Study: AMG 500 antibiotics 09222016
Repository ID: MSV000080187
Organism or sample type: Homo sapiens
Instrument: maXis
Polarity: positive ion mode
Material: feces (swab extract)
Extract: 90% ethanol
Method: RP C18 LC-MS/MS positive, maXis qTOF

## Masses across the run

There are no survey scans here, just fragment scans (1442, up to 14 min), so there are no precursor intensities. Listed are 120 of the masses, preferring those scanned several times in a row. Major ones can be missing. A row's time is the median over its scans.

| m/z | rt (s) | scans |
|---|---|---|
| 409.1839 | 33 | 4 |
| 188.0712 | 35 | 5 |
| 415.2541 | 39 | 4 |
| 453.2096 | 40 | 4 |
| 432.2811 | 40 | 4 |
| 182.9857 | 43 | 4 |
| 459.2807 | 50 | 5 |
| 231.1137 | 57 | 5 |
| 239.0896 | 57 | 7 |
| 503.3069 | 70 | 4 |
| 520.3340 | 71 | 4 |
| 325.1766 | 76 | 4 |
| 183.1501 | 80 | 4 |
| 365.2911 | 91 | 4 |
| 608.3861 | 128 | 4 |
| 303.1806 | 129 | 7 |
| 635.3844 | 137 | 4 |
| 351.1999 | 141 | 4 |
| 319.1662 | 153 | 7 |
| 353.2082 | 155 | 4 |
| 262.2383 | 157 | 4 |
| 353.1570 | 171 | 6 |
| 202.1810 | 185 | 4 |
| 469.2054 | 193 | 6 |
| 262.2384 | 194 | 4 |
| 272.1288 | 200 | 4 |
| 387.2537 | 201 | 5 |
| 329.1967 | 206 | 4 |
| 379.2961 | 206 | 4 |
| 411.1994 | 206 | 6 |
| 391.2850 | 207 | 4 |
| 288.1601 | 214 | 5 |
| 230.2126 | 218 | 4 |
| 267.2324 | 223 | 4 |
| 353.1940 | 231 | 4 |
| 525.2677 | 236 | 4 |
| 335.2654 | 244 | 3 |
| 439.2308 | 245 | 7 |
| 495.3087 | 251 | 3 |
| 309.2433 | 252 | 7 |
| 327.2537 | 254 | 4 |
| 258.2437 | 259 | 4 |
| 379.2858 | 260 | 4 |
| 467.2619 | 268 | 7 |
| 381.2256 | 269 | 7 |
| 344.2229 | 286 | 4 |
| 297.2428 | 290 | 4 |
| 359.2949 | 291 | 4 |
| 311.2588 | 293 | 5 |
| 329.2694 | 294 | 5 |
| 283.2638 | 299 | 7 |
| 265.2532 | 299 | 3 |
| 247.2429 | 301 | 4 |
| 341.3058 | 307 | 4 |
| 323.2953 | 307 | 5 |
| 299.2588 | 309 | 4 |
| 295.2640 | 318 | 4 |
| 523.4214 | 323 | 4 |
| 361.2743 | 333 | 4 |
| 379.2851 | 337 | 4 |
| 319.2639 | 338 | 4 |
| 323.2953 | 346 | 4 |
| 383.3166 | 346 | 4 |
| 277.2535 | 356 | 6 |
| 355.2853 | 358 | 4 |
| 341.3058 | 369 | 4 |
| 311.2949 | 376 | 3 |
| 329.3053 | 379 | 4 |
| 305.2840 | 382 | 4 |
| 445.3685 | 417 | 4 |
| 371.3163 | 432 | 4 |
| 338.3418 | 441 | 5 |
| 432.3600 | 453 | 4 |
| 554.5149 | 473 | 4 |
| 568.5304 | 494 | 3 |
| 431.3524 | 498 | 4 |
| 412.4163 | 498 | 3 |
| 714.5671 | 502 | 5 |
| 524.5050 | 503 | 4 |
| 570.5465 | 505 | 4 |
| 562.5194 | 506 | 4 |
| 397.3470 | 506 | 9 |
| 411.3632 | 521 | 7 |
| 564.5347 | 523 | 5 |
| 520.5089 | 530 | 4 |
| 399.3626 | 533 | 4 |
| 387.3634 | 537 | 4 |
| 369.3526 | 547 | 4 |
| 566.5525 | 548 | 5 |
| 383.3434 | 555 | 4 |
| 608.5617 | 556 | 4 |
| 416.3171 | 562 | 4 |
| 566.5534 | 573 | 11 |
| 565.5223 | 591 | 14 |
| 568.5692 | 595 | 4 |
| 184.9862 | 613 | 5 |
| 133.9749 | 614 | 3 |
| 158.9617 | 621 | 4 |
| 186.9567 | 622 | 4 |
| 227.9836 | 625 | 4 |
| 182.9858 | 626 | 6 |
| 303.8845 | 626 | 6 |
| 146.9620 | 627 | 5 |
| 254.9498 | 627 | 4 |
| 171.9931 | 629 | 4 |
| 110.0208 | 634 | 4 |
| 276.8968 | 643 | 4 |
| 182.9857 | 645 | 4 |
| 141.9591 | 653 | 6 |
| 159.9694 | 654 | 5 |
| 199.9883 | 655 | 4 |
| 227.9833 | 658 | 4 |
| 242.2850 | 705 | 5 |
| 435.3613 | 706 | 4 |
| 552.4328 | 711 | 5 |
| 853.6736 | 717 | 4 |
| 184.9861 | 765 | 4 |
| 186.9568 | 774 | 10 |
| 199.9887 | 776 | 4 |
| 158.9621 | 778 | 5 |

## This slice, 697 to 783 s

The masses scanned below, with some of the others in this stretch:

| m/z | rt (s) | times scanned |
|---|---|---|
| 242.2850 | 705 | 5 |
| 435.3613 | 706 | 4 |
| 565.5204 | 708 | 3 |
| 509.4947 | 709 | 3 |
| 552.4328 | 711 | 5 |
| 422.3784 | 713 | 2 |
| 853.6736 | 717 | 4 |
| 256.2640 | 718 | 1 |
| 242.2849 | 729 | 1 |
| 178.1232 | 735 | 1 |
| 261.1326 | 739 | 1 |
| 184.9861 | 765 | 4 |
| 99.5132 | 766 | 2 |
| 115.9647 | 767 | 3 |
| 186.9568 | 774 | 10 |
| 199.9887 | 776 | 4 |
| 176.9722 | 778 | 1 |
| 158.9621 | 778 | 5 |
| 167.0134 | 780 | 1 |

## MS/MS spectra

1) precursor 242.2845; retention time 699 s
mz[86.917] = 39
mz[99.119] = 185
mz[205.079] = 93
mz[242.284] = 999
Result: The ion is C16H36N+.

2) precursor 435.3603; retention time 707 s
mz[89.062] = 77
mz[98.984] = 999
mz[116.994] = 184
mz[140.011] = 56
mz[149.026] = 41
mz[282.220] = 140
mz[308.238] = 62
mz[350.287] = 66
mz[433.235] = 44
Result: Tentatively Tris(2-ethylhexyl)phosphate, CCCCC(CC)COP(=O)(OCC(CC)CCCC)OCC(CC)CCCC (C24H51O4P, [M+H]+). Class: Organic phosphoric acids and derivatives.
Peaks: 98.984 = H4O4P+
Structure candidates for C24H51O4P [M+H]+, most likely first: Tris(2-ethylhexyl)phosphate, CCCCC(CC)COP(=O)(OCC(CC)CCCC)OCC(CC)CCCC (58%) | not listed (42%)

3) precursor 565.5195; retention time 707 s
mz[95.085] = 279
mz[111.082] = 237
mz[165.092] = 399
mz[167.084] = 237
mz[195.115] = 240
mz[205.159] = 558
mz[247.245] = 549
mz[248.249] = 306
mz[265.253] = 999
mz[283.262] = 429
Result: The ion is C36H69O4+. Some main peaks are unassigned, so the spectrum may be mixed.

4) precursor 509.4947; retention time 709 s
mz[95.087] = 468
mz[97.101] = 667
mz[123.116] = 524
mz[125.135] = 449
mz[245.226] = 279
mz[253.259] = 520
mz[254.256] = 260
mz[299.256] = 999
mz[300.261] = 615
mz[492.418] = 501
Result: Fragments with one fitting formula: 97.101 C7H13+.

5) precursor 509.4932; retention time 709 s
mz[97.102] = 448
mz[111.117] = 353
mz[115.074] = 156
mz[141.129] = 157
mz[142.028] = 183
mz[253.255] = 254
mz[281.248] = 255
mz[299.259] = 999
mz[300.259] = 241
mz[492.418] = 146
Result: Ion formula probably C33H65O3+.
Peaks: 97.102 = C7H13+ | 111.117 = C8H15+ | 141.129 = C9H17O+ | 281.248 = C18H33O2+ | 299.259 = C18H35O3+
Structure candidates for C33H64O3 [M+H]+, most likely first: 4-Hydroxy-16,18-tritriacontanedione, CCCCCCCCCCCCCCCC(=O)CC(=O)CCCCCCCCCCCC(O)CCC (7%) | pentadecan-8-yl 8-oxooctadecanoate, CCCCCCCCCCC(=O)CCCCCCC(=O)OC(CCCCCCC)CCCCCCC (4%) | not listed (89%)

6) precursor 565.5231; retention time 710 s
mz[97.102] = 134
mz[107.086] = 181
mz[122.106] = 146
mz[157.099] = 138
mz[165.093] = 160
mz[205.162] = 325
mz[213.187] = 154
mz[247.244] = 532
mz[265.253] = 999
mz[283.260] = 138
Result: Ion formula probably C36H69O4+. Class: Fatty Acyls. A better scan would help confirm this.
Peaks: 97.102 = C7H13+ | 107.086 = C8H11+ | 213.187 = C13H25O2+ | 247.244 = C18H31+ | 265.253 = C18H33O+

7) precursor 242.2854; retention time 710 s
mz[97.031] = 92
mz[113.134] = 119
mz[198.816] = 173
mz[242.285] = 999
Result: Ion formula probably C16H36N+.

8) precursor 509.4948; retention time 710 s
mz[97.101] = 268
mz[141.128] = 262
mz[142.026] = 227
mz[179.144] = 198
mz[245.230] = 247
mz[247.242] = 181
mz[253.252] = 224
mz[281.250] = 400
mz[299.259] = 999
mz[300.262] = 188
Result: Fragments with one fitting formula: 97.101 C7H13+.

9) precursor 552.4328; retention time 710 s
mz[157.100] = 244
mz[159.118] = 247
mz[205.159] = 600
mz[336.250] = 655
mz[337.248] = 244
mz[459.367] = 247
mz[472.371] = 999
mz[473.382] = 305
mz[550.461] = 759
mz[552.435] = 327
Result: Fragments with one fitting formula: 159.118 C12H15+.

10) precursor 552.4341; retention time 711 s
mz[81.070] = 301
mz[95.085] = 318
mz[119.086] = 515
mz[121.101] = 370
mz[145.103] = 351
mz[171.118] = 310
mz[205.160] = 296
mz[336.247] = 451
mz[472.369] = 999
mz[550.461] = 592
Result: Fragments with one fitting formula: 171.118 C13H15+, 145.103 C11H13+, 121.101 C9H13+, 119.086 C9H11+, 81.070 C6H9+.

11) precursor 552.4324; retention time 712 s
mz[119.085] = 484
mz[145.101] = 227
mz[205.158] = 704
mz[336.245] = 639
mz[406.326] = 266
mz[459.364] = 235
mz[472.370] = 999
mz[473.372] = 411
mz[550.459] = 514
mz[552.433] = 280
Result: Fragments with one fitting formula: 145.101 C11H13+, 119.085 C9H11+.

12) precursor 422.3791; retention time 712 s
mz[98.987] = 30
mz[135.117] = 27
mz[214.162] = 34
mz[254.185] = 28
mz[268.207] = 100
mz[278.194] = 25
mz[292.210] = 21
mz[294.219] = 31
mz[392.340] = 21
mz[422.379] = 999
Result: Fragments with one fitting formula: 135.117 C10H15+.

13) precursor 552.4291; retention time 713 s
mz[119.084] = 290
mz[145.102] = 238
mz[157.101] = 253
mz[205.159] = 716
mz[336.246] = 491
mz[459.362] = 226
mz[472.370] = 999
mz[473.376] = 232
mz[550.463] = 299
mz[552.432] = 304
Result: Fragments with one fitting formula: 157.101 C12H13+, 145.102 C11H13+.

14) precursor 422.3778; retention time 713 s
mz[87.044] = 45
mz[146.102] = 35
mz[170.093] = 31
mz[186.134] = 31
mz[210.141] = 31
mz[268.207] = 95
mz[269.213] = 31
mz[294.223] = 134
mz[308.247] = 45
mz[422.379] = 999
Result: Ion formula probably C30H48N+.

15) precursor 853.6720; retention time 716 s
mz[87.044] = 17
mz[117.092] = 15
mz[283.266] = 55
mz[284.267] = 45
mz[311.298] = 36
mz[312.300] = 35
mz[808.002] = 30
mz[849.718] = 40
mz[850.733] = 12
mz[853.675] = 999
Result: The ion is C48H94NaO10+. Another ion of the same compound would help confirm this.

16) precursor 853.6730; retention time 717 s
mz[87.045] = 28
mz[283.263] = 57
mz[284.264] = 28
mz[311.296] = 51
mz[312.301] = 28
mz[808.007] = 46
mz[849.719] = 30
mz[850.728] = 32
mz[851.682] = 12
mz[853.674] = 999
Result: The ion is C48H94NaO10+. Another ion of the same compound would help confirm this.

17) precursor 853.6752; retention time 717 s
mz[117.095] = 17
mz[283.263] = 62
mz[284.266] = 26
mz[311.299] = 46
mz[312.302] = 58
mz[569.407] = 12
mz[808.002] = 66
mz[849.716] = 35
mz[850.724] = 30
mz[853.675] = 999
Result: The ion is C48H94NaO10+. Another ion of the same compound would help confirm this.

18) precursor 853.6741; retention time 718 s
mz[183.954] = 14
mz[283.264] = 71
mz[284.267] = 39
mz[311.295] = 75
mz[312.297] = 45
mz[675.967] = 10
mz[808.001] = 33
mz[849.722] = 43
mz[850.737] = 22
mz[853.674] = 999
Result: The ion is C48H94NaO10+. Another ion of the same compound would help confirm this.

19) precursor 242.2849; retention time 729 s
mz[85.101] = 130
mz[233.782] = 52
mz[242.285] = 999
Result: The ion is C16H36N+. Class: Organonitrogen compounds. A better scan would help confirm this.
Peaks: 85.101 = C6H13+ | 242.285 = precursor

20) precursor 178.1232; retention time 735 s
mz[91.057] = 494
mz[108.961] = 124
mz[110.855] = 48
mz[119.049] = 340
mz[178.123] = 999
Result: The ion is C11H16NO+.

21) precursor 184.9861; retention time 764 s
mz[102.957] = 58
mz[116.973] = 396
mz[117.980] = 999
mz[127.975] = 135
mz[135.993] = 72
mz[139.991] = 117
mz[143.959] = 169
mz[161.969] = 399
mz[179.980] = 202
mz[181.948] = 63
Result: Reads as inorganic or metal-containing ion.

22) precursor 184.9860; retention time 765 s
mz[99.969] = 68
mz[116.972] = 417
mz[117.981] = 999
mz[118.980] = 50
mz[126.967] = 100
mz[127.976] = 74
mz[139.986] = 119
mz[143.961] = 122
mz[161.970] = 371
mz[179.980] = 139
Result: Reads as inorganic or metal-containing ion.

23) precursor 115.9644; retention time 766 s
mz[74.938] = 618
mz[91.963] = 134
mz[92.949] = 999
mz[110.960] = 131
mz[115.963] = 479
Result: Reads as inorganic or metal-containing ion.

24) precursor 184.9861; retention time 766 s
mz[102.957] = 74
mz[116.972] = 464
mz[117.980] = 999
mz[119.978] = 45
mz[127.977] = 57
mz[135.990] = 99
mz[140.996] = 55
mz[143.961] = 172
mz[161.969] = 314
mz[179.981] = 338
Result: Reads as inorganic or metal-containing ion.

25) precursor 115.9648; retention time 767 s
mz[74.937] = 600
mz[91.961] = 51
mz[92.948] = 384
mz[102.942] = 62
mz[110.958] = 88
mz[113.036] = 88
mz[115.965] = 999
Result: Reads as inorganic or metal-containing ion.

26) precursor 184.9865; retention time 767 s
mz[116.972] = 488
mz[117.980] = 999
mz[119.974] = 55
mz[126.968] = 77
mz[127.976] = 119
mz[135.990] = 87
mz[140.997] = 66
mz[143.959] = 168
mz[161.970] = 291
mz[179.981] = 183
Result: Reads as inorganic or metal-containing ion.

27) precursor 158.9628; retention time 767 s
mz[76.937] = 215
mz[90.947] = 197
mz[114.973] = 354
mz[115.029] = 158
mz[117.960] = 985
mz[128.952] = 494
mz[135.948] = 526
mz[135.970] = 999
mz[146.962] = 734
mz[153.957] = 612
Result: Reads as salt cluster ion.

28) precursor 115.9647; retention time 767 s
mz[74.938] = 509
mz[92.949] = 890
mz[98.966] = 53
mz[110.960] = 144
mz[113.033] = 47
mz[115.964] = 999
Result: Reads as inorganic or metal-containing ion.

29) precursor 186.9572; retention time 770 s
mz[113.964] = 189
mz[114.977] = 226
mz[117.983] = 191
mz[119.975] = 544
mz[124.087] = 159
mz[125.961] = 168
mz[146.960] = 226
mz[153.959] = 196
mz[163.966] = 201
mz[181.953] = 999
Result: Reads as inorganic or metal-containing ion.

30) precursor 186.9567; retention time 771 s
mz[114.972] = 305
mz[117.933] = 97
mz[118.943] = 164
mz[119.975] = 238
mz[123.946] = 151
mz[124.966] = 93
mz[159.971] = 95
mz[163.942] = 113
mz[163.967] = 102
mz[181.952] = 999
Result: Reads as inorganic or metal-containing ion.

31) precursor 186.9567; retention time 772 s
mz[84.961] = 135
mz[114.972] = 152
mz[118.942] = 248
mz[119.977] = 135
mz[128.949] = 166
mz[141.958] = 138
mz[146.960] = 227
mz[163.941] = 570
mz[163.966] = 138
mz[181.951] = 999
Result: Reads as inorganic or metal-containing ion.

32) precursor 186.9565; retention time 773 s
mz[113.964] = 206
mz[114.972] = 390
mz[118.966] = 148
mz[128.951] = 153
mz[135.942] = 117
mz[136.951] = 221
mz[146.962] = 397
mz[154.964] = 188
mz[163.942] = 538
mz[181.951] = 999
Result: Reads as inorganic or metal-containing ion.

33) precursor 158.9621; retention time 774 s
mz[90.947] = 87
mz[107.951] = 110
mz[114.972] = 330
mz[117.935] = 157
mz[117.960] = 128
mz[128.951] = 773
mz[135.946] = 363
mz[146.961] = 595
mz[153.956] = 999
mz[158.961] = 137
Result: Reads as salt cluster ion.

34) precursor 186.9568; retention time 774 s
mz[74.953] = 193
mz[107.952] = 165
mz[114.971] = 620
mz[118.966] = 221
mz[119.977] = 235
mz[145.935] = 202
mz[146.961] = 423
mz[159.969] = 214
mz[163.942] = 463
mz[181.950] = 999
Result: Reads as inorganic or metal-containing ion.

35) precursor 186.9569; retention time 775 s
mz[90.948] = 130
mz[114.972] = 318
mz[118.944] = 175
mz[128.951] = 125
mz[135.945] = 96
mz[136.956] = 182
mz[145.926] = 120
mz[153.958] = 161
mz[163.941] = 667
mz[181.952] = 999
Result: Reads as inorganic or metal-containing ion.

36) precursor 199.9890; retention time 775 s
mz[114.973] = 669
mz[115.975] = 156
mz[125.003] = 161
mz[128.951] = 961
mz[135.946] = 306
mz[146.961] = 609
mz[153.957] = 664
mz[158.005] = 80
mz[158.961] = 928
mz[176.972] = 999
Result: Reads as inorganic or metal-containing ion.

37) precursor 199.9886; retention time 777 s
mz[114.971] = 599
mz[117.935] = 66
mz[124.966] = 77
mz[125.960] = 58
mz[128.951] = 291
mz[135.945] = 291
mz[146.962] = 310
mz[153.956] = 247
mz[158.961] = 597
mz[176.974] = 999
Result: Reads as inorganic or metal-containing ion.

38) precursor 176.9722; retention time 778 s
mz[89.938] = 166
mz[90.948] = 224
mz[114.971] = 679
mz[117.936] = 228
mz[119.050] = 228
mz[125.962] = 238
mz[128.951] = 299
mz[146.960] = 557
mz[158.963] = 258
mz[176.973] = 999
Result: Reads as inorganic or metal-containing ion.

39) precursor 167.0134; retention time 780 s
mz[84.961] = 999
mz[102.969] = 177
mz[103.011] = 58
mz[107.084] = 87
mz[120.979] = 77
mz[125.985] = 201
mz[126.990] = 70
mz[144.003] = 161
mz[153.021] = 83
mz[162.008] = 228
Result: Reads as manganese adduct ion (MnC6H10NO+).

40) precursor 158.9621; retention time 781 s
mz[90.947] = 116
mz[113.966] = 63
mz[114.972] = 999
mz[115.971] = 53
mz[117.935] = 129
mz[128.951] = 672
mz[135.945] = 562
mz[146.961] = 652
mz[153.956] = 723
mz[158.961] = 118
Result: Reads as salt cluster ion.

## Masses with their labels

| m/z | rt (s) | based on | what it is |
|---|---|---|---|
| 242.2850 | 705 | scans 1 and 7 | probably C16H36N+ |
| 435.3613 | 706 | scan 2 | tentatively Tris(2-ethylhexyl)phosphate, C24H51O4P [M+H]+, usually a lab contaminant |
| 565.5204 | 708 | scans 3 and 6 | probably C36H69O4+ (the spectrum may be mixed) |
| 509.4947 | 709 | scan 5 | tentatively C33H65O3+ |
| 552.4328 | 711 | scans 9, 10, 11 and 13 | unknown |
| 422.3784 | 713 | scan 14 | tentatively C30H48N+ |
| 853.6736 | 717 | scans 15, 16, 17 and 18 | probably C48H94NaO10+ |
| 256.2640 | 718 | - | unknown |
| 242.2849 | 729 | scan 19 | probably C16H36N+ |
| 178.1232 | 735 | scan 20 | probably C11H16NO+ |
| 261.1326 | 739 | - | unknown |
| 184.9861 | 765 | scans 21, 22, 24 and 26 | probably an inorganic or metal-containing ion |
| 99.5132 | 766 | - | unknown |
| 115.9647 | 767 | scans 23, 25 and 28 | probably an inorganic or metal-containing ion |
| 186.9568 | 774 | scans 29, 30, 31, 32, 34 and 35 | probably an inorganic or metal-containing ion |
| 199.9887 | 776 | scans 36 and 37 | probably an inorganic or metal-containing ion |
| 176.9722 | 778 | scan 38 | probably an inorganic or metal-containing ion |
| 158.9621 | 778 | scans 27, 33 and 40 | probably a salt cluster ion |
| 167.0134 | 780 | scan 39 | probably a manganese adduct ion |